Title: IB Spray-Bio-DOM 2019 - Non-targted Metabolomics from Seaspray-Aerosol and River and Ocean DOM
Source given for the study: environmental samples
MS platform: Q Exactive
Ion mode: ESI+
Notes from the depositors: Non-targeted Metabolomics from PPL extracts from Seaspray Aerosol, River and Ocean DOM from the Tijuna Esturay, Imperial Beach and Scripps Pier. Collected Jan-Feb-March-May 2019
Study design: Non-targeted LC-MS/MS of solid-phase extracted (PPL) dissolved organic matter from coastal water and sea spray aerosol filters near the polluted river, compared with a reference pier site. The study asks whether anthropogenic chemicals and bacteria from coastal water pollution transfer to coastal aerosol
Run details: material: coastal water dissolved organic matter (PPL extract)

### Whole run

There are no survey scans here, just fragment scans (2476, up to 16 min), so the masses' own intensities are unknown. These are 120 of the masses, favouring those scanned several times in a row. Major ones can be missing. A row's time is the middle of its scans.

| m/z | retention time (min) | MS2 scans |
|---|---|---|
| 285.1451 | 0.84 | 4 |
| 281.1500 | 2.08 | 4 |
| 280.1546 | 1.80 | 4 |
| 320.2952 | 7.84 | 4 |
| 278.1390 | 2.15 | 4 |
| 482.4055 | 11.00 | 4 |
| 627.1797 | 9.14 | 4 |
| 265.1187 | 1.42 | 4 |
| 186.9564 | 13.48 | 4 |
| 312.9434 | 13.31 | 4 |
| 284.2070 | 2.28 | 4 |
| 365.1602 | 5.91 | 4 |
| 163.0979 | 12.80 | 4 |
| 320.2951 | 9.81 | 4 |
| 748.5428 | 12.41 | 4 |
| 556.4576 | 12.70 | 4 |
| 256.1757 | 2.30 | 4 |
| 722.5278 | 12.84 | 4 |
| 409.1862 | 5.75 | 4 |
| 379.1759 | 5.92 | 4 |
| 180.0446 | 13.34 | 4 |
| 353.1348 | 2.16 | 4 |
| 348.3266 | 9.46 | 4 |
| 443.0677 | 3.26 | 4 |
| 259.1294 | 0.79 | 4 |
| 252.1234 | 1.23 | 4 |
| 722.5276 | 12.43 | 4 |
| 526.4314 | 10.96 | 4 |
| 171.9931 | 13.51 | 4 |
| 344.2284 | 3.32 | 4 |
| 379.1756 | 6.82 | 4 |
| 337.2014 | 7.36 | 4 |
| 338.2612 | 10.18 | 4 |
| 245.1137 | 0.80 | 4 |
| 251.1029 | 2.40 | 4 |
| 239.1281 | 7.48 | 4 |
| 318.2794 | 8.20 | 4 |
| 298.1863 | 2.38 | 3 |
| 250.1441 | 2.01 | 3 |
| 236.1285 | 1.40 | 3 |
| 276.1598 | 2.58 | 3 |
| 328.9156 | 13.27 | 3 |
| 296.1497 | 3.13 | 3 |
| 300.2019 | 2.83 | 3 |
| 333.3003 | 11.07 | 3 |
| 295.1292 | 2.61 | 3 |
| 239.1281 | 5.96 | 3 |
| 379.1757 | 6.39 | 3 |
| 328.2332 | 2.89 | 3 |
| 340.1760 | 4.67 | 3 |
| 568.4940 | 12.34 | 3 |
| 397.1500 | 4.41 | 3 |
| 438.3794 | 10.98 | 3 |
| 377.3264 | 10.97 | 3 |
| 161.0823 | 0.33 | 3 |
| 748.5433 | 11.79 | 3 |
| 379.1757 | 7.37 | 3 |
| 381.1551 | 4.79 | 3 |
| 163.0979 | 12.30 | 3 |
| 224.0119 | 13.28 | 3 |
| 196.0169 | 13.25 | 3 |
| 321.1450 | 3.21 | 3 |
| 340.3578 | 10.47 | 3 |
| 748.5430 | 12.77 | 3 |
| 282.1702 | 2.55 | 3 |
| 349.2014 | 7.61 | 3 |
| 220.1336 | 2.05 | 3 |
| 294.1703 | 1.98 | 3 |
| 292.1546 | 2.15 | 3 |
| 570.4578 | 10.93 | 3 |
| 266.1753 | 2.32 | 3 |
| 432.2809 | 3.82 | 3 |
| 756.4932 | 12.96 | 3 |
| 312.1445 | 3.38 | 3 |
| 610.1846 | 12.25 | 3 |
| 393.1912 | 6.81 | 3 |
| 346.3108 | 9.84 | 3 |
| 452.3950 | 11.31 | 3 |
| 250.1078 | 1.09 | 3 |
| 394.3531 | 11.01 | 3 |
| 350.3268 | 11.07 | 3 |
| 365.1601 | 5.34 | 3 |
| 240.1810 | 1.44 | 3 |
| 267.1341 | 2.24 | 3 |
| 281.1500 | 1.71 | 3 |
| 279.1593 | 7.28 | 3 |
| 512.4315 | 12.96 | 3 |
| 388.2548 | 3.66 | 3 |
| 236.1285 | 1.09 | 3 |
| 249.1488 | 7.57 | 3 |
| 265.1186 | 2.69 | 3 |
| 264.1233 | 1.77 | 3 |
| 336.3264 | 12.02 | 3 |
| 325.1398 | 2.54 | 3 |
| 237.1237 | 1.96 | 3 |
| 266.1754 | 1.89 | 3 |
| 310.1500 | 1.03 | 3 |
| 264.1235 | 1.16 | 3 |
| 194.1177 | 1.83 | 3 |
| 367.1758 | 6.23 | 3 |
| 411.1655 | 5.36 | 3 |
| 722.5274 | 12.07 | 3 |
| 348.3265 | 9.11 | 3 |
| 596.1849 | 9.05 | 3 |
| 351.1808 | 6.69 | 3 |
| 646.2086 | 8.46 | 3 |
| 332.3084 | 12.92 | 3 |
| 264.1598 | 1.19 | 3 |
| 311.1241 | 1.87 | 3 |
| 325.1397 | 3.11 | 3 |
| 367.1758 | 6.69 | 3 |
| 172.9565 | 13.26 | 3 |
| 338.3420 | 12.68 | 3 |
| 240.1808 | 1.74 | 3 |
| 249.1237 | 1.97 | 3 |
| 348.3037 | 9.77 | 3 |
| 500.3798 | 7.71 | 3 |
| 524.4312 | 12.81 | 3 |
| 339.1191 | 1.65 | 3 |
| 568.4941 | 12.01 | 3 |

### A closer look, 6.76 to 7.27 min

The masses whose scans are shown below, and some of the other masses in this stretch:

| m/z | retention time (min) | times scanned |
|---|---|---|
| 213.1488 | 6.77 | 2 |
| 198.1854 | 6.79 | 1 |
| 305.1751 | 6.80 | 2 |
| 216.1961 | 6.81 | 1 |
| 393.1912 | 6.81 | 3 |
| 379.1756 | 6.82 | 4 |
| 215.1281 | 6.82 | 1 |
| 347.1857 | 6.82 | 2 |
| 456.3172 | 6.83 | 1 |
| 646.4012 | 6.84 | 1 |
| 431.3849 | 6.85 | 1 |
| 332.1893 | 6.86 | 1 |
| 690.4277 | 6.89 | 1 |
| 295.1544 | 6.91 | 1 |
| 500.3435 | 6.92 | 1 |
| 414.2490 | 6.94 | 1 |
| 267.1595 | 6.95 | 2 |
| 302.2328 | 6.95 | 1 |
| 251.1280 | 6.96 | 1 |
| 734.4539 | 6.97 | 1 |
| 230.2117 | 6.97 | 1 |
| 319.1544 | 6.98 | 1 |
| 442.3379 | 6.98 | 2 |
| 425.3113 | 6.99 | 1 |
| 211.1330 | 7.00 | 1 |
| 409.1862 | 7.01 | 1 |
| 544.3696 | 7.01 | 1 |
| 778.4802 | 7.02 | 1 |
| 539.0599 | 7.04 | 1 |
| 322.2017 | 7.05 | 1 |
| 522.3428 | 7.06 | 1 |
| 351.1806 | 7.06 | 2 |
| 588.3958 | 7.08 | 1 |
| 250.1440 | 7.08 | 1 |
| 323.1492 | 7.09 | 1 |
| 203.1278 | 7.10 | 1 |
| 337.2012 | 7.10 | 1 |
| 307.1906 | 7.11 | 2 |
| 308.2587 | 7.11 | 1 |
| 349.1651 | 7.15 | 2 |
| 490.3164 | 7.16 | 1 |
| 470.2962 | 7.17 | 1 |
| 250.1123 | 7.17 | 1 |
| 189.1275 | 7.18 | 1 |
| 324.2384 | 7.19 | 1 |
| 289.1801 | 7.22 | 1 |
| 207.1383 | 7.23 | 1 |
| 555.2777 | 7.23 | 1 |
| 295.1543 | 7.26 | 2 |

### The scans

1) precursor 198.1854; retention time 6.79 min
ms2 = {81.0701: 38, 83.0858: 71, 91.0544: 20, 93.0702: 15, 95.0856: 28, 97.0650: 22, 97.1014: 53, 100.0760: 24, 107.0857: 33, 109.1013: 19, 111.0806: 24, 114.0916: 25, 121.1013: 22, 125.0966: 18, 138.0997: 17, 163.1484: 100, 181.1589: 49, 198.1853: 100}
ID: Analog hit: 3-hydroxylauric acid | CCCCCCCCCC(O)CC(=O)O | [M+H-H2O]+ | delta -0.9840 | +HN -O. That gives C12H24NO+. Likely change: O replaced by NH (such as acid to amide). The scaffold is a hypothesis.
Fragment ions: 81.0701 = C6H9+ (C6H15NO lost) | 83.0858 = C6H11+ (C6H13NO lost) | 93.0702 = C7H9+ | 95.0856 = C7H11+ (C5H13NO lost) | 97.0650 = C6H9O+ (C6H15N lost) | 97.1014 = C7H13+ (C5H11NO lost) | 100.0760 = C5H10NO+ (C7H14 lost) | 107.0857 = C8H11+ | 109.1013 = C8H13+ (C4H11NO lost) | 111.0806 = C7H11O+ (C5H13N lost) | 114.0916 = C6H12NO+ (C6H12 lost) | 121.1013 = C9H13+ | 125.0966 = C8H13O+ (C4H11N lost) | 163.1484 = C12H19+ (H2O + NH3 lost) | 181.1589 = C12H21O+ (NH3 lost) | 198.1853 = C12H24NO+ precursor

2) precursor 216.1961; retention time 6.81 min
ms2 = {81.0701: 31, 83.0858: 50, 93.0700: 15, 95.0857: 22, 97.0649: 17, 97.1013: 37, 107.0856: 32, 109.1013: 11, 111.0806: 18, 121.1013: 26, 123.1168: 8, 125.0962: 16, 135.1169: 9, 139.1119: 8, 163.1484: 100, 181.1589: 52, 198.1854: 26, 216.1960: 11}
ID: The ion is C12H26NO2+.
Fragment ions: 81.0701 = C6H9+ | 83.0858 = C6H11+ (C6H15NO2 lost) | 93.0700 = C7H9+ | 95.0857 = C7H11+ | 97.0649 = C6H9O+ | 97.1013 = C7H13+ (C5H13NO2 lost) | 107.0856 = C8H11+ | 109.1013 = C8H13+ | 111.0806 = C7H11O+ | 121.1013 = C9H13+ | 123.1168 = C9H15+ | 135.1169 = C10H15+ | 139.1119 = C9H15O+ | 163.1484 = C12H19+ (2 H2O + NH3 lost) | 181.1589 = C12H21O+ (H2O + NH3 lost) | 198.1854 = C12H24NO+ (H2O lost) | 216.1960 = C12H26NO2+ precursor

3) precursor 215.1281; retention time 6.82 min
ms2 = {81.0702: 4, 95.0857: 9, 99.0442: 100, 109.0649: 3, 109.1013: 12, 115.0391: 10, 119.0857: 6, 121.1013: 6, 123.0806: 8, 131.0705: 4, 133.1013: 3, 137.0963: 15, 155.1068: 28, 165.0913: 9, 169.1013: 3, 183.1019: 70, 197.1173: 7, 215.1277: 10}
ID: The ion is C11H19O4+. Class: Keto acids and derivatives.
Fragment ions: 95.0857 = C7H11+ (C4H8O4 lost) | 99.0442 = C5H7O2+ (C6H12O2 lost) | 109.1013 = C8H13+ (C3H6O4 lost) | 115.0391 = C5H7O3+ (C6H12O lost) | 119.0857 = C9H11+ | 121.1013 = C9H13+ (C2H6O4 lost) | 123.0806 = C8H11O+ (C3H8O3 lost) | 137.0963 = C9H13O+ (C2H6O3 lost) | 155.1068 = C9H15O2+ (C2H4O2 lost) | 165.0913 = C10H13O2+ | 183.1019 = C10H15O3+ (CH4O lost) | 197.1173 = C11H17O3+ (H2O lost) | 215.1277 = C11H19O4+ precursor

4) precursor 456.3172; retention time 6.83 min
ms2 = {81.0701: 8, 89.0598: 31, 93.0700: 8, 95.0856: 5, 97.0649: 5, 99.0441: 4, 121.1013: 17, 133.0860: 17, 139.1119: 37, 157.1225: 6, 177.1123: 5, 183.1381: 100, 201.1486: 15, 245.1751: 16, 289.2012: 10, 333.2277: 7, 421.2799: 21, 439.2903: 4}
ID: Likely formula C21H42O9 ([M+NH4]+, ion C21H46NO9+).
Ranked candidates for C21H42O9 [M+NH4]+: O=C(CCCCCCCCO)OCCOCCOCCOCCOCCOCCO (in silico), p=7% | O=C(O)CCCCCCCCOCCOCCOCCOCCOCCOCCO (in silico), p=3% | none of these, p=90%
Fragment ions: 81.0701 = C6H9+ | 89.0598 = C4H9O2+ | 93.0700 = C7H9+ | 95.0856 = C7H11+ | 97.0649 = C6H9O+ | 121.1013 = C9H13+ | 133.0860 = C6H13O3+ | 139.1119 = C9H15O+ | 157.1225 = C9H17O2+ | 177.1123 = C8H17O4+ | 183.1381 = C11H19O2+ | 201.1486 = C11H21O3+ | 245.1751 = C13H25O4+ | 421.2799 = C21H41O8+ (H2O + NH3 lost) | 439.2903 = C21H43O9+ (NH3 lost)

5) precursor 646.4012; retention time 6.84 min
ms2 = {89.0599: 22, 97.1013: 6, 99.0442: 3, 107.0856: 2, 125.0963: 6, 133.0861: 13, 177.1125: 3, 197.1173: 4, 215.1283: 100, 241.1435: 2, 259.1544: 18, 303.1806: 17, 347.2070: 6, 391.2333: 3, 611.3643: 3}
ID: Likely formula C29H56O14 ([M+NH4]+, ion C29H60NO14+).
Ranked candidates for C29H56O14 [M+NH4]+: O=C(O)CCCCCCCC(=O)OCCOCCOCCOCCOCCOCCOCCOCCOCCOCCO (in silico), p=16% | none of these, p=84%
Fragment ions: 89.0599 = C4H9O2+ | 97.1013 = C7H13+ | 125.0963 = C8H13O+ | 133.0861 = C6H13O3+ | 215.1283 = C11H19O4+ | 259.1544 = C13H23O5+ | 303.1806 = C15H27O6+ | 347.2070 = C17H31O7+

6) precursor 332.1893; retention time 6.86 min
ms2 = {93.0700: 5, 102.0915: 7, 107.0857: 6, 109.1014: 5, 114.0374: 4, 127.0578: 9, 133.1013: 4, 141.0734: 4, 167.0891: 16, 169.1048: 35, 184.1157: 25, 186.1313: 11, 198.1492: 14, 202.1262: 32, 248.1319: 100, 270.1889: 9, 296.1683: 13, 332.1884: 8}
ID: Likely formula C16H29NO4S ([M+H]+, ion C16H30NO4S+).
Fragment ions: 93.0700 = C7H9+ | 102.0915 = C5H12NO+ | 107.0857 = C8H11+ | 109.1014 = C8H13+ | 127.0578 = C7H11S+ | 141.0734 = C8H13S+ (C8H17NO4 lost) | 167.0891 = C10H15S+ (C6H15NO4 lost) | 169.1048 = C10H17S+ (C6H13NO4 lost) | 184.1157 = C10H18NS+ (C6H12O4 lost) | 186.1313 = C10H20NS+ (C6H10O4 lost) | 198.1492 = C11H20NO2+ (C5H10O2S lost) | 202.1262 = C10H20NOS+ (C6H10O3 lost) | 248.1319 = C11H22NO3S+ (C5H8O lost) | 270.1889 = C15H28NOS+ (CH2O3 lost) | 296.1683 = C16H26NO2S+ (2 H2O lost) | 332.1884 = C16H30NO4S+ precursor

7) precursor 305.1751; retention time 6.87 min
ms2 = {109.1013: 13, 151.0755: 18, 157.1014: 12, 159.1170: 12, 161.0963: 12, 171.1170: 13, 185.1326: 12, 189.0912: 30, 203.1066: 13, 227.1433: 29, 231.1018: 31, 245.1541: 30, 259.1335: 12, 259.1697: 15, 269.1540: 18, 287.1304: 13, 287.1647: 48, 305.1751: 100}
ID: The ion is C18H25O4+.
Fragment ions: 109.1013 = C8H13+ (C10H12O4 lost) | 151.0755 = C9H11O2+ (C9H14O2 lost) | 157.1014 = C12H13+ (C6H12O4 lost) | 159.1170 = C12H15+ (C6H10O4 lost) | 161.0963 = C11H13O+ (C7H12O3 lost) | 171.1170 = C13H15+ (C5H10O4 lost) | 185.1326 = C14H17+ (C4H8O4 lost) | 189.0912 = C12H13O2+ (C6H12O2 lost) | 203.1066 = C13H15O2+ (C5H10O2 lost) | 227.1433 = C16H19O+ (C2H6O3 lost) | 231.1018 = C14H15O3+ (C4H10O lost) | 245.1541 = C16H21O2+ (C2H4O2 lost) | 259.1335 = C16H19O3+ (C2H6O lost) | 259.1697 = C17H23O2+ (CH2O2 lost) | 269.1540 = C18H21O2+ (2 H2O lost) | 287.1647 = C18H23O3+ (H2O lost) | 305.1751 = C18H25O4+ precursor

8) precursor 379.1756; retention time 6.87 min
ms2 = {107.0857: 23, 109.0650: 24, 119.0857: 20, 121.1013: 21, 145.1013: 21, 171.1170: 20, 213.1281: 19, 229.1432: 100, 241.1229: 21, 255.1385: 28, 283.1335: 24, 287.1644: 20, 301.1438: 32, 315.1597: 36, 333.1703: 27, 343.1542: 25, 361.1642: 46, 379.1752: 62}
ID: Likely formula C20H26O7 ([M+H]+, ion C20H27O7+).
Fragment ions: 107.0857 = C8H11+ | 109.0650 = C7H9O+ | 119.0857 = C9H11+ | 121.1013 = C9H13+ | 145.1013 = C11H13+ | 171.1170 = C13H15+ | 213.1281 = C15H17O+ (C5H10O6 lost) | 229.1432 = C12H21O4+ (C8H6O3 lost) | 241.1229 = C16H17O2+ (C4H10O5 lost) | 255.1385 = C17H19O2+ (C3H8O5 lost) | 283.1335 = C18H19O3+ | 287.1644 = C18H23O3+ (C2H4O4 lost) | 301.1438 = C18H21O4+ (C2H6O3 lost) | 315.1597 = C19H23O4+ (CH2O2 + H2O lost) | 333.1703 = C19H25O5+ (CH2O2 lost) | 343.1542 = C20H23O5+ (2 H2O lost) | 361.1642 = C20H25O6+ (H2O lost) | 379.1752 = C20H27O7+ precursor

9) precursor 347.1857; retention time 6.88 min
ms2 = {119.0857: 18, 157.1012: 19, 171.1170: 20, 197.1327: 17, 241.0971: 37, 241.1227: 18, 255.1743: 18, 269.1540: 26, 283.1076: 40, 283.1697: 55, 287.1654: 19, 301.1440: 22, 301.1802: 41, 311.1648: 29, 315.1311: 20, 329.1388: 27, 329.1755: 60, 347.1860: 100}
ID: The ion is C20H27O5+.
Fragment ions: 119.0857 = C9H11+ | 157.1012 = C12H13+ (C8H14O5 lost) | 171.1170 = C13H15+ (C7H12O5 lost) | 197.1327 = C15H17+ (C5H10O5 lost) | 241.1227 = C16H17O2+ (C4H10O3 lost) | 255.1743 = C18H23O+ (C2H4O4 lost) | 269.1540 = C18H21O2+ (C2H6O3 lost) | 283.1697 = C19H23O2+ (CH2O2 + H2O lost) | 287.1654 = C18H23O3+ (C2H4O2 lost) | 301.1440 = C18H21O4+ (C2H6O lost) | 301.1802 = C19H25O3+ (CH2O2 lost) | 311.1648 = C20H23O3+ (2 H2O lost) | 329.1755 = C20H25O4+ (H2O lost) | 347.1860 = C20H27O5+ precursor

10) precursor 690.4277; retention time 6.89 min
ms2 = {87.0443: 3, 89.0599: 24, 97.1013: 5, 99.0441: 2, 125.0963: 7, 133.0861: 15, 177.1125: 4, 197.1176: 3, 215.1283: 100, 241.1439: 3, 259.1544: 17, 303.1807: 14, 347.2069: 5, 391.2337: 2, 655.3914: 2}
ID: Likely formula C31H60O15 ([M+NH4]+, ion C31H64NO15+).
Ranked candidates for C31H60O15 [M+NH4]+: O=C(O)CCCCCCCC(=O)OCCOCCOCCOCCOCCOCCOCCOCCOCCOCCOCCO (in silico), p=20% | none of these, p=80%
Fragment ions: 89.0599 = C4H9O2+ | 97.1013 = C7H13+ | 125.0963 = C8H13O+ | 133.0861 = C6H13O3+ | 215.1283 = C11H19O4+ | 259.1544 = C13H23O5+ | 303.1807 = C15H27O6+ | 347.2069 = C17H31O7+

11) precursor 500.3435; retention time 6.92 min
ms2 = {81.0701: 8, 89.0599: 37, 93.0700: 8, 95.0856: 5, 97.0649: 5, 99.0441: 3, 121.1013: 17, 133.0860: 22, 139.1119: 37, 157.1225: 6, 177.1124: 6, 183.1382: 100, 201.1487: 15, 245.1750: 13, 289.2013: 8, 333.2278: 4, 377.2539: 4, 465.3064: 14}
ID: Likely formula C23H46O10 ([M+NH4]+, ion C23H50NO10+).
Fragment ions: 81.0701 = C6H9+ | 89.0599 = C4H9O2+ | 93.0700 = C7H9+ | 95.0856 = C7H11+ | 97.0649 = C6H9O+ | 121.1013 = C9H13+ | 133.0860 = C6H13O3+ | 139.1119 = C9H15O+ | 157.1225 = C9H17O2+ | 177.1124 = C8H17O4+ | 183.1382 = C11H19O2+ | 201.1487 = C11H21O3+ | 245.1750 = C13H25O4+ | 465.3064 = C23H45O9+ (H2O + NH3 lost)

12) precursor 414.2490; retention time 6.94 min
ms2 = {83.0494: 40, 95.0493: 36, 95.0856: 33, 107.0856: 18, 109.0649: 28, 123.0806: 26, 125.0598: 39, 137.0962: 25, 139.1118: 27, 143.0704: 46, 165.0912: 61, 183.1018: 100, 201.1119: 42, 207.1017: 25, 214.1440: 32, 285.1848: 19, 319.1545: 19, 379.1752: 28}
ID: Likely formula C21H35NO7 ([M+H]+, ion C21H36NO7+).
Fragment ions: 83.0494 = C5H7O+ | 95.0493 = C6H7O+ | 95.0856 = C7H11+ | 107.0856 = C8H11+ | 109.0649 = C7H9O+ | 123.0806 = C8H11O+ | 125.0598 = C7H9O2+ | 137.0962 = C9H13O+ | 139.1118 = C9H15O+ | 143.0704 = C7H11O3+ | 165.0912 = C10H13O2+ | 183.1018 = C10H15O3+ | 201.1119 = C10H17O4+ | 207.1017 = C12H15O3+ | 214.1440 = C11H20NO3+ | 285.1848 = C19H25O2+ | 319.1545 = C18H23O5+

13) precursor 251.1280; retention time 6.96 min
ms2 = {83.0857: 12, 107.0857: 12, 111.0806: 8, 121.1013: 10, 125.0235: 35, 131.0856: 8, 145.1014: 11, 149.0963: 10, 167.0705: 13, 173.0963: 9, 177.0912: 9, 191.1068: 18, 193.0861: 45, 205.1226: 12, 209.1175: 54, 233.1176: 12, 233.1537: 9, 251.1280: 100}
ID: The ion is C14H19O4+.
Fragment ions: 83.0857 = C6H11+ (C8H8O4 lost) | 107.0857 = C8H11+ (C6H8O4 lost) | 111.0806 = C7H11O+ (C7H8O3 lost) | 121.1013 = C9H13+ (C5H6O4 lost) | 125.0235 = C6H5O3+ (C8H14O lost) | 131.0856 = C10H11+ (C4H8O4 lost) | 145.1014 = C11H13+ (C3H6O4 lost) | 149.0963 = C10H13O+ (C4H6O3 lost) | 167.0705 = C9H11O3+ (C5H8O lost) | 173.0963 = C12H13O+ (C2H6O3 lost) | 177.0912 = C11H13O2+ (C3H6O2 lost) | 191.1068 = C12H15O2+ (C2H4O2 lost) | 193.0861 = C11H13O3+ (C3H6O lost) | 205.1226 = C13H17O2+ (CH2O2 lost) | 209.1175 = C12H17O3+ (C2H2O lost) | 233.1176 = C14H17O3+ (H2O lost) | 251.1280 = C14H19O4+ precursor

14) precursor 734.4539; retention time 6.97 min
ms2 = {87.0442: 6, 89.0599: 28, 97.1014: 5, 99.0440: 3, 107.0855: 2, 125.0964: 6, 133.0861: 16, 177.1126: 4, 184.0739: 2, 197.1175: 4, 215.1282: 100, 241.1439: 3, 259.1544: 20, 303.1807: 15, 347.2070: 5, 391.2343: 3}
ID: Likely formula C33H64O16 ([M+NH4]+, ion C33H68NO16+).
Fragment ions: 87.0442 = C4H7O2+ | 89.0599 = C4H9O2+ | 97.1014 = C7H13+ | 125.0964 = C8H13O+ | 133.0861 = C6H13O3+ | 215.1282 = C11H19O4+ | 259.1544 = C13H23O5+ | 303.1807 = C15H27O6+ | 347.2070 = C17H31O7+

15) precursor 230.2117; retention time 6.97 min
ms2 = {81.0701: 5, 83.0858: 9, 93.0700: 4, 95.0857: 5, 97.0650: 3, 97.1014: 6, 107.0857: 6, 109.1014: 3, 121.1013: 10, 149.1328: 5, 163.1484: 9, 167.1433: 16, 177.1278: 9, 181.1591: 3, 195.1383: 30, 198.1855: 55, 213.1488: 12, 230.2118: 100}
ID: Likely formula C13H27NO2 ([M+H]+, ion C13H28NO2+).
Fragment ions: 81.0701 = C6H9+ | 83.0858 = C6H11+ (C7H17NO2 lost) | 93.0700 = C7H9+ | 95.0857 = C7H11+ | 97.0650 = C6H9O+ | 97.1014 = C7H13+ (C6H15NO2 lost) | 107.0857 = C8H11+ | 109.1014 = C8H13+ | 121.1013 = C9H13+ | 149.1328 = C11H17+ | 163.1484 = C12H19+ | 167.1433 = C11H19O+ | 181.1591 = C12H21O+ | 198.1855 = C12H24NO+ (CH4O lost) | 230.2118 = C13H28NO2+ precursor

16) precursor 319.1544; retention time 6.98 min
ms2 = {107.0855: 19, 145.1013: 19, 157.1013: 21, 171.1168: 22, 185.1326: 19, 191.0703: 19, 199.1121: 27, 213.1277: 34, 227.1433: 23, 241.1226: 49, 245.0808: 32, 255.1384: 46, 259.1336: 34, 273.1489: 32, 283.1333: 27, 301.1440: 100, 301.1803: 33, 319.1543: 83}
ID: The ion is C18H23O5+.
Fragment ions: 107.0855 = C8H11+ | 145.1013 = C11H13+ (C7H10O5 lost) | 157.1013 = C12H13+ (C6H10O5 lost) | 171.1168 = C13H15+ (C5H8O5 lost) | 185.1326 = C14H17+ (C4H6O5 lost) | 191.0703 = C11H11O3+ (C7H12O2 lost) | 199.1121 = C14H15O+ (C4H8O4 lost) | 213.1277 = C15H17O+ (C3H6O4 lost) | 227.1433 = C16H19O+ (C2H4O4 lost) | 241.1226 = C16H17O2+ (C2H6O3 lost) | 245.0808 = C14H13O4+ (C4H10O lost) | 255.1384 = C17H19O2+ (CH2O2 + H2O lost) | 259.1336 = C16H19O3+ (C2H4O2 lost) | 273.1489 = C17H21O3+ (CH2O2 lost) | 283.1333 = C18H19O3+ (2 H2O lost) | 301.1440 = C18H21O4+ (H2O lost) | 319.1543 = C18H23O5+ precursor

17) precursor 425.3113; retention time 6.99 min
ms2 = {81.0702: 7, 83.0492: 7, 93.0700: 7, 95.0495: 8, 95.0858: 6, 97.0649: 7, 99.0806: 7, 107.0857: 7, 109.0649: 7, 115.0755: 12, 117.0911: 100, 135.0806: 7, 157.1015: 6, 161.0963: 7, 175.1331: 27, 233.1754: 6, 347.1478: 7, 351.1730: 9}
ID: Likely PPG (7), CC(O)COC(C)COC(C)COC(C)COC(C)COC(C)COC(C)CO or a close isomer (C21H44O8, [M+H]+). Class: Organooxygen compounds.
Ranked candidates for C21H44O8 [M+H]+: PPG (7), CC(O)COC(C)COC(C)COC(C)COC(C)COC(C)COC(C)CO, p=28% | CC(O)COCC(C)OCC(C)OCC(C)OCC(C)OCC(C)OCC(C)O, p=5% | OCCCOCCCOCCCOCCCOCCCOCCCOCCCO, p=4% | none of these, p=63%
Fragment ions: 81.0702 = C6H9+ | 83.0492 = C5H7O+ | 93.0700 = C7H9+ | 95.0495 = C6H7O+ | 95.0858 = C7H11+ | 97.0649 = C6H9O+ | 99.0806 = C6H11O+ | 107.0857 = C8H11+ | 109.0649 = C7H9O+ | 115.0755 = C6H11O2+ | 117.0911 = C6H13O2+ | 135.0806 = C9H11O+ | 157.1015 = C12H13+ | 161.0963 = C11H13O+ | 175.1331 = C9H19O3+ | 233.1754 = C12H25O4+ (C9H20O4 lost)

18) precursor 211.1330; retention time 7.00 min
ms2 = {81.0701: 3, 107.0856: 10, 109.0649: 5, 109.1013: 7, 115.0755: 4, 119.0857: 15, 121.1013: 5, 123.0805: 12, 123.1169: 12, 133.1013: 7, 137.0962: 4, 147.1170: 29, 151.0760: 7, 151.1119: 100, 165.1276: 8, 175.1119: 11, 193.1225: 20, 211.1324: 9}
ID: Likely formula C12H18O3 ([M+H]+, ion C12H19O3+).
Fragment ions: 107.0856 = C8H11+ (C4H8O3 lost) | 109.0649 = C7H9O+ (C5H10O2 lost) | 109.1013 = C8H13+ (C4H6O3 lost) | 119.0857 = C9H11+ (C3H8O3 lost) | 121.1013 = C9H13+ (C3H6O3 lost) | 123.0805 = C8H11O+ (C4H8O2 lost) | 123.1169 = C9H15+ (C3H4O3 lost) | 133.1013 = C10H13+ (C2H6O3 lost) | 137.0962 = C9H13O+ (C3H6O2 lost) | 147.1170 = C11H15+ (CH2O2 + H2O lost) | 151.0760 = C9H11O2+ (C3H8O lost) | 151.1119 = C10H15O+ (C2H4O2 lost) | 165.1276 = C11H17O+ (CH2O2 lost) | 175.1119 = C12H15O+ (2 H2O lost) | 193.1225 = C12H17O2+ (H2O lost) | 211.1324 = C12H19O3+ precursor

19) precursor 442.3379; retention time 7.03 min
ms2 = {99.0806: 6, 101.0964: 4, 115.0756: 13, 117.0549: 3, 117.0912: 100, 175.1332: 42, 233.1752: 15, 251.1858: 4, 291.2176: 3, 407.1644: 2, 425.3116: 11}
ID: Comes out with scan 17, and together they fit one molecule, C21H44O8, as [M+H]+ there and [M+NH4]+ here. Tentatively PPG (7), CC(O)COC(C)COC(C)COC(C)COC(C)COC(C)COC(C)CO (C21H44O8, [M+NH4]+). Class: Organooxygen compounds.
Ranked candidates for C21H44O8 [M+NH4]+: PPG (7), CC(O)COC(C)COC(C)COC(C)COC(C)COC(C)COC(C)CO, p=67% | CC(O)COCC(C)OCC(C)OCC(C)OCC(C)OCC(C)OCC(C)O, p=4% | none of these, p=29%
Fragment ions: 99.0806 = C6H11O+ | 101.0964 = C6H13O+ | 115.0756 = C6H11O2+ | 117.0912 = C6H13O2+ | 175.1332 = C9H19O3+ | 233.1752 = C12H25O4+ | 425.3116 = C21H45O8+ (NH3 lost)

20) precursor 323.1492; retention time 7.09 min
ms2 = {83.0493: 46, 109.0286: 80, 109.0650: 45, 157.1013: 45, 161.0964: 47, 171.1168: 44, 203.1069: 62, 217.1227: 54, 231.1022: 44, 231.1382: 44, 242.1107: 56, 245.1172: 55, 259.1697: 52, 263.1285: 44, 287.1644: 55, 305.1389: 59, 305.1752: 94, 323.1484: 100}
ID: Likely formula C17H22O6 ([M+H]+, ion C17H23O6+).
Fragment ions: 83.0493 = C5H7O+ | 109.0286 = C6H5O2+ | 109.0650 = C7H9O+ | 157.1013 = C12H13+ (C5H10O6 lost) | 161.0964 = C11H13O+ (C6H10O5 lost) | 171.1168 = C13H15+ (C4H8O6 lost) | 203.1069 = C13H15O2+ (C4H8O4 lost) | 217.1227 = C14H17O2+ (C3H6O4 lost) | 231.1022 = C14H15O3+ (C3H8O3 lost) | 231.1382 = C15H19O2+ (C2H4O4 lost) | 245.1172 = C15H17O3+ (C2H6O3 lost) | 263.1285 = C15H19O4+ (C2H4O2 lost) | 305.1389 = C17H21O5+ (H2O lost) | 323.1484 = C17H23O6+ precursor

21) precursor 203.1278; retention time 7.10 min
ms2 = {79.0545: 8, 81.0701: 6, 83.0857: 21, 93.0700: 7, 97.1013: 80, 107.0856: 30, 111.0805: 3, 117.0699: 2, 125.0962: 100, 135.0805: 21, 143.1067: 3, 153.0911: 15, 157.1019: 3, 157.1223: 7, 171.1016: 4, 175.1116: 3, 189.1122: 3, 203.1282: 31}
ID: Tentatively COC(=O)CCCCCCCC(=O)O or a related isomer (C10H18O4, [M+H]+).
Ranked candidates for C10H18O4 [M+H]+: COC(=O)CCCCCCCC(=O)O, p=38% | Sebacic acid, O=C(O)CCCCCCCCC(=O)O, p=9% | none of these, p=53%
Fragment ions: 79.0545 = C6H7+ | 81.0701 = C6H9+ (C4H10O4 lost) | 83.0857 = C6H11+ (C4H8O4 lost) | 93.0700 = C7H9+ | 97.1013 = C7H13+ (C3H6O4 lost) | 107.0856 = C8H11+ | 125.0962 = C8H13O+ (C2H6O3 lost) | 135.0805 = C9H11O+ | 153.0911 = C9H13O2+ | 157.1223 = C9H17O2+ (CH2O2 lost) | 171.1016 = C9H15O3+ (CH4O lost) | 203.1282 = C10H19O4+ precursor

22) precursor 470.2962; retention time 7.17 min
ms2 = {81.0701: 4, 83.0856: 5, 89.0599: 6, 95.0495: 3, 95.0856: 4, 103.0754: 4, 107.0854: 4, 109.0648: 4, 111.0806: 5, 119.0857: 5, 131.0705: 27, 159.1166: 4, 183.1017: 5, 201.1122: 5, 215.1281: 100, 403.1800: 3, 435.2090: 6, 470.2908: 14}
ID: Tentative composition C21H44NO10+. A better scan would help confirm this.
Fragment ions: 83.0856 = C6H11+ | 89.0599 = C4H9O2+ | 103.0754 = C5H11O2+ | 109.0648 = C7H9O+ | 111.0806 = C7H11O+ | 119.0857 = C9H11+ | 131.0705 = C6H11O3+ | 183.1017 = C10H15O3+ | 201.1122 = C10H17O4+ | 215.1281 = C11H19O4+

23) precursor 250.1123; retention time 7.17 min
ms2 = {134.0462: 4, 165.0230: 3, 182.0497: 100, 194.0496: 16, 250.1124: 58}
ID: Tentatively N-(3-methylbut-2-enyl)-2-methylsulfanyl-7H-purin-6-amine, CSc1nc(NCC=C(C)C)c2[nH]cnc2n1 (C11H15N5S, [M+H]+).
Ranked candidates for C11H15N5S [M+H]+: N-(3-methylbut-2-enyl)-2-methylsulfanyl-7H-purin-6-amine, CSc1nc(NCC=C(C)C)c2[nH]cnc2n1, p=61% | none of these, p=39%
Fragment ions: 182.0497 = C6H8N5S+ (C5H8 lost) | 194.0496 = C7H8N5S+ (C4H8 lost) | 250.1124 = C11H16N5S+ precursor

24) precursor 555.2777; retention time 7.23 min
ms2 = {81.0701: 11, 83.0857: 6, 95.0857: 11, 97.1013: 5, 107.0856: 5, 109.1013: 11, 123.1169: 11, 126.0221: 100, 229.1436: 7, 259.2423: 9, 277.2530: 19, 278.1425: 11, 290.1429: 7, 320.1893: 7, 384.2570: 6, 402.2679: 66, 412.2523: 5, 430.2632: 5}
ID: Likely formula C24H46N2O8S2 ([M+H]+, ion C24H47N2O8S2+).
Fragment ions: 81.0701 = C6H9+ | 83.0857 = C6H11+ | 95.0857 = C7H11+ | 97.1013 = C7H13+ | 107.0856 = C8H11+ | 109.1013 = C8H13+ | 123.1169 = C9H15+ | 126.0221 = C2H8NO3S+ | 229.1436 = C12H21O4+ | 259.2423 = C19H31+ | 277.2530 = C19H33O+ | 278.1425 = C12H24NO4S+ | 290.1429 = C13H24NO4S+ | 320.1893 = C15H30NO4S+ | 384.2570 = C21H38NO3S+ (C3H9NO5S lost) | 402.2679 = C21H40NO4S+ (C3H7NO4S lost) | 412.2523 = C22H38NO4S+ | 430.2632 = C22H40NO5S+ (C2H7NO3S lost)

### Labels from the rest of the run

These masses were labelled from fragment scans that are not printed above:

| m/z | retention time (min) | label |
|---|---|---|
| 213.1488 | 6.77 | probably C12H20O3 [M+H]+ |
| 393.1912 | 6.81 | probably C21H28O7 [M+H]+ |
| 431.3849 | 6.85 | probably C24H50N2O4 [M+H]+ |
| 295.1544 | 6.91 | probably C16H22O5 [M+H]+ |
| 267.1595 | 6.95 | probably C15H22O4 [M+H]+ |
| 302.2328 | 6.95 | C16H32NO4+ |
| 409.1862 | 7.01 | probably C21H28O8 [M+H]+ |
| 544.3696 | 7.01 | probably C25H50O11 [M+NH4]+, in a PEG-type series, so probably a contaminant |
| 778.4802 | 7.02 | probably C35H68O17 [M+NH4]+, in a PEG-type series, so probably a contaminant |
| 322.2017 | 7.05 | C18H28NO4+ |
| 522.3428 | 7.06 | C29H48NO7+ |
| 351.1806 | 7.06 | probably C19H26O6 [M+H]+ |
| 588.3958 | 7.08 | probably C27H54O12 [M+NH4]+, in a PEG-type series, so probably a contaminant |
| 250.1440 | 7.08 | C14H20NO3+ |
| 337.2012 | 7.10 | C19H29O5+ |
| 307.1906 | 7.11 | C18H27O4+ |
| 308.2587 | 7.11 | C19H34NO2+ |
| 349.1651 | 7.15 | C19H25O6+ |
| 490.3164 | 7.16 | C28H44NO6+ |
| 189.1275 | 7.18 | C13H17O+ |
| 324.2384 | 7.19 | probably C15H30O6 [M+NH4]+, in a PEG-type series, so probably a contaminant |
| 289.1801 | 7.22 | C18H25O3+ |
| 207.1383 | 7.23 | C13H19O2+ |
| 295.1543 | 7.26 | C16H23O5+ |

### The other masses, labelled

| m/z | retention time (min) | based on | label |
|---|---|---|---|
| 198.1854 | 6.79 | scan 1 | C12H24NO+ |
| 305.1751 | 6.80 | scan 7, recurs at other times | C18H25O4+ (perhaps background, or a peak's tail) |
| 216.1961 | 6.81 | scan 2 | C12H26NO2+ |
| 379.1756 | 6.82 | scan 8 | probably C20H26O7 [M+H]+ |
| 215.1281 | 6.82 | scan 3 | C11H19O4+ |
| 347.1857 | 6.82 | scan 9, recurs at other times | C20H27O5+ (perhaps background, or a peak's tail) |
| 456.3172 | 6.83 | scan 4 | probably C21H42O9 [M+NH4]+, in a PEG-type series, so probably a contaminant |
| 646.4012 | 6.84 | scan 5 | probably C29H56O14 [M+NH4]+, in a PEG-type series, so probably a contaminant |
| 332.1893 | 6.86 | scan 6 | probably C16H29NO4S [M+H]+ |
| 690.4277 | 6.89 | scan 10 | probably C31H60O15 [M+NH4]+, in a PEG-type series, so probably a contaminant |
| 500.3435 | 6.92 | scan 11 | probably C23H46O10 [M+NH4]+, in a PEG-type series, so probably a contaminant |
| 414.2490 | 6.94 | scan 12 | probably C21H35NO7 [M+H]+ |
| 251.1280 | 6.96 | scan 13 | C14H19O4+ |
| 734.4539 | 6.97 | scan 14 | probably C33H64O16 [M+NH4]+, in a PEG-type series, so probably a contaminant |
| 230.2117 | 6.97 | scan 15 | probably C13H27NO2 [M+H]+ |
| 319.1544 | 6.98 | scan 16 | C18H23O5+ |
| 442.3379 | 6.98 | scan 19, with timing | probably [M+NH4]+ of the molecule that gives 425.3113 (likely PPG (7) or an isomer), usually a lab contaminant |
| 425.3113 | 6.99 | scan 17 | likely PPG (7) or an isomer, C21H44O8 [M+H]+, usually a lab contaminant |
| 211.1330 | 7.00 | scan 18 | probably C12H18O3 [M+H]+ |
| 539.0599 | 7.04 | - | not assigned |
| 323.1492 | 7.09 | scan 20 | probably C17H22O6 [M+H]+ |
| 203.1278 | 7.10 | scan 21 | tentatively COC(=O)CCCCCCCC(=O)O or an isomer, C10H18O4 [M+H]+ |
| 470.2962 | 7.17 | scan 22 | tentatively C21H44NO10+ |
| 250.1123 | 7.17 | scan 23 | tentatively N-(3-methylbut-2-enyl)-2-methylsulfanyl-7H-purin-6-amine, C11H15N5S [M+H]+ |
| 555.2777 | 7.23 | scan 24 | probably C24H46N2O8S2 [M+H]+ |

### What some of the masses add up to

- At 6.99 min, 2 masses probably come from one molecule, likely PPG (7) or an isomer (C21H44O8), usually a lab contaminant: 425.3113 [M+H]+ and 442.3379 [M+NH4]+.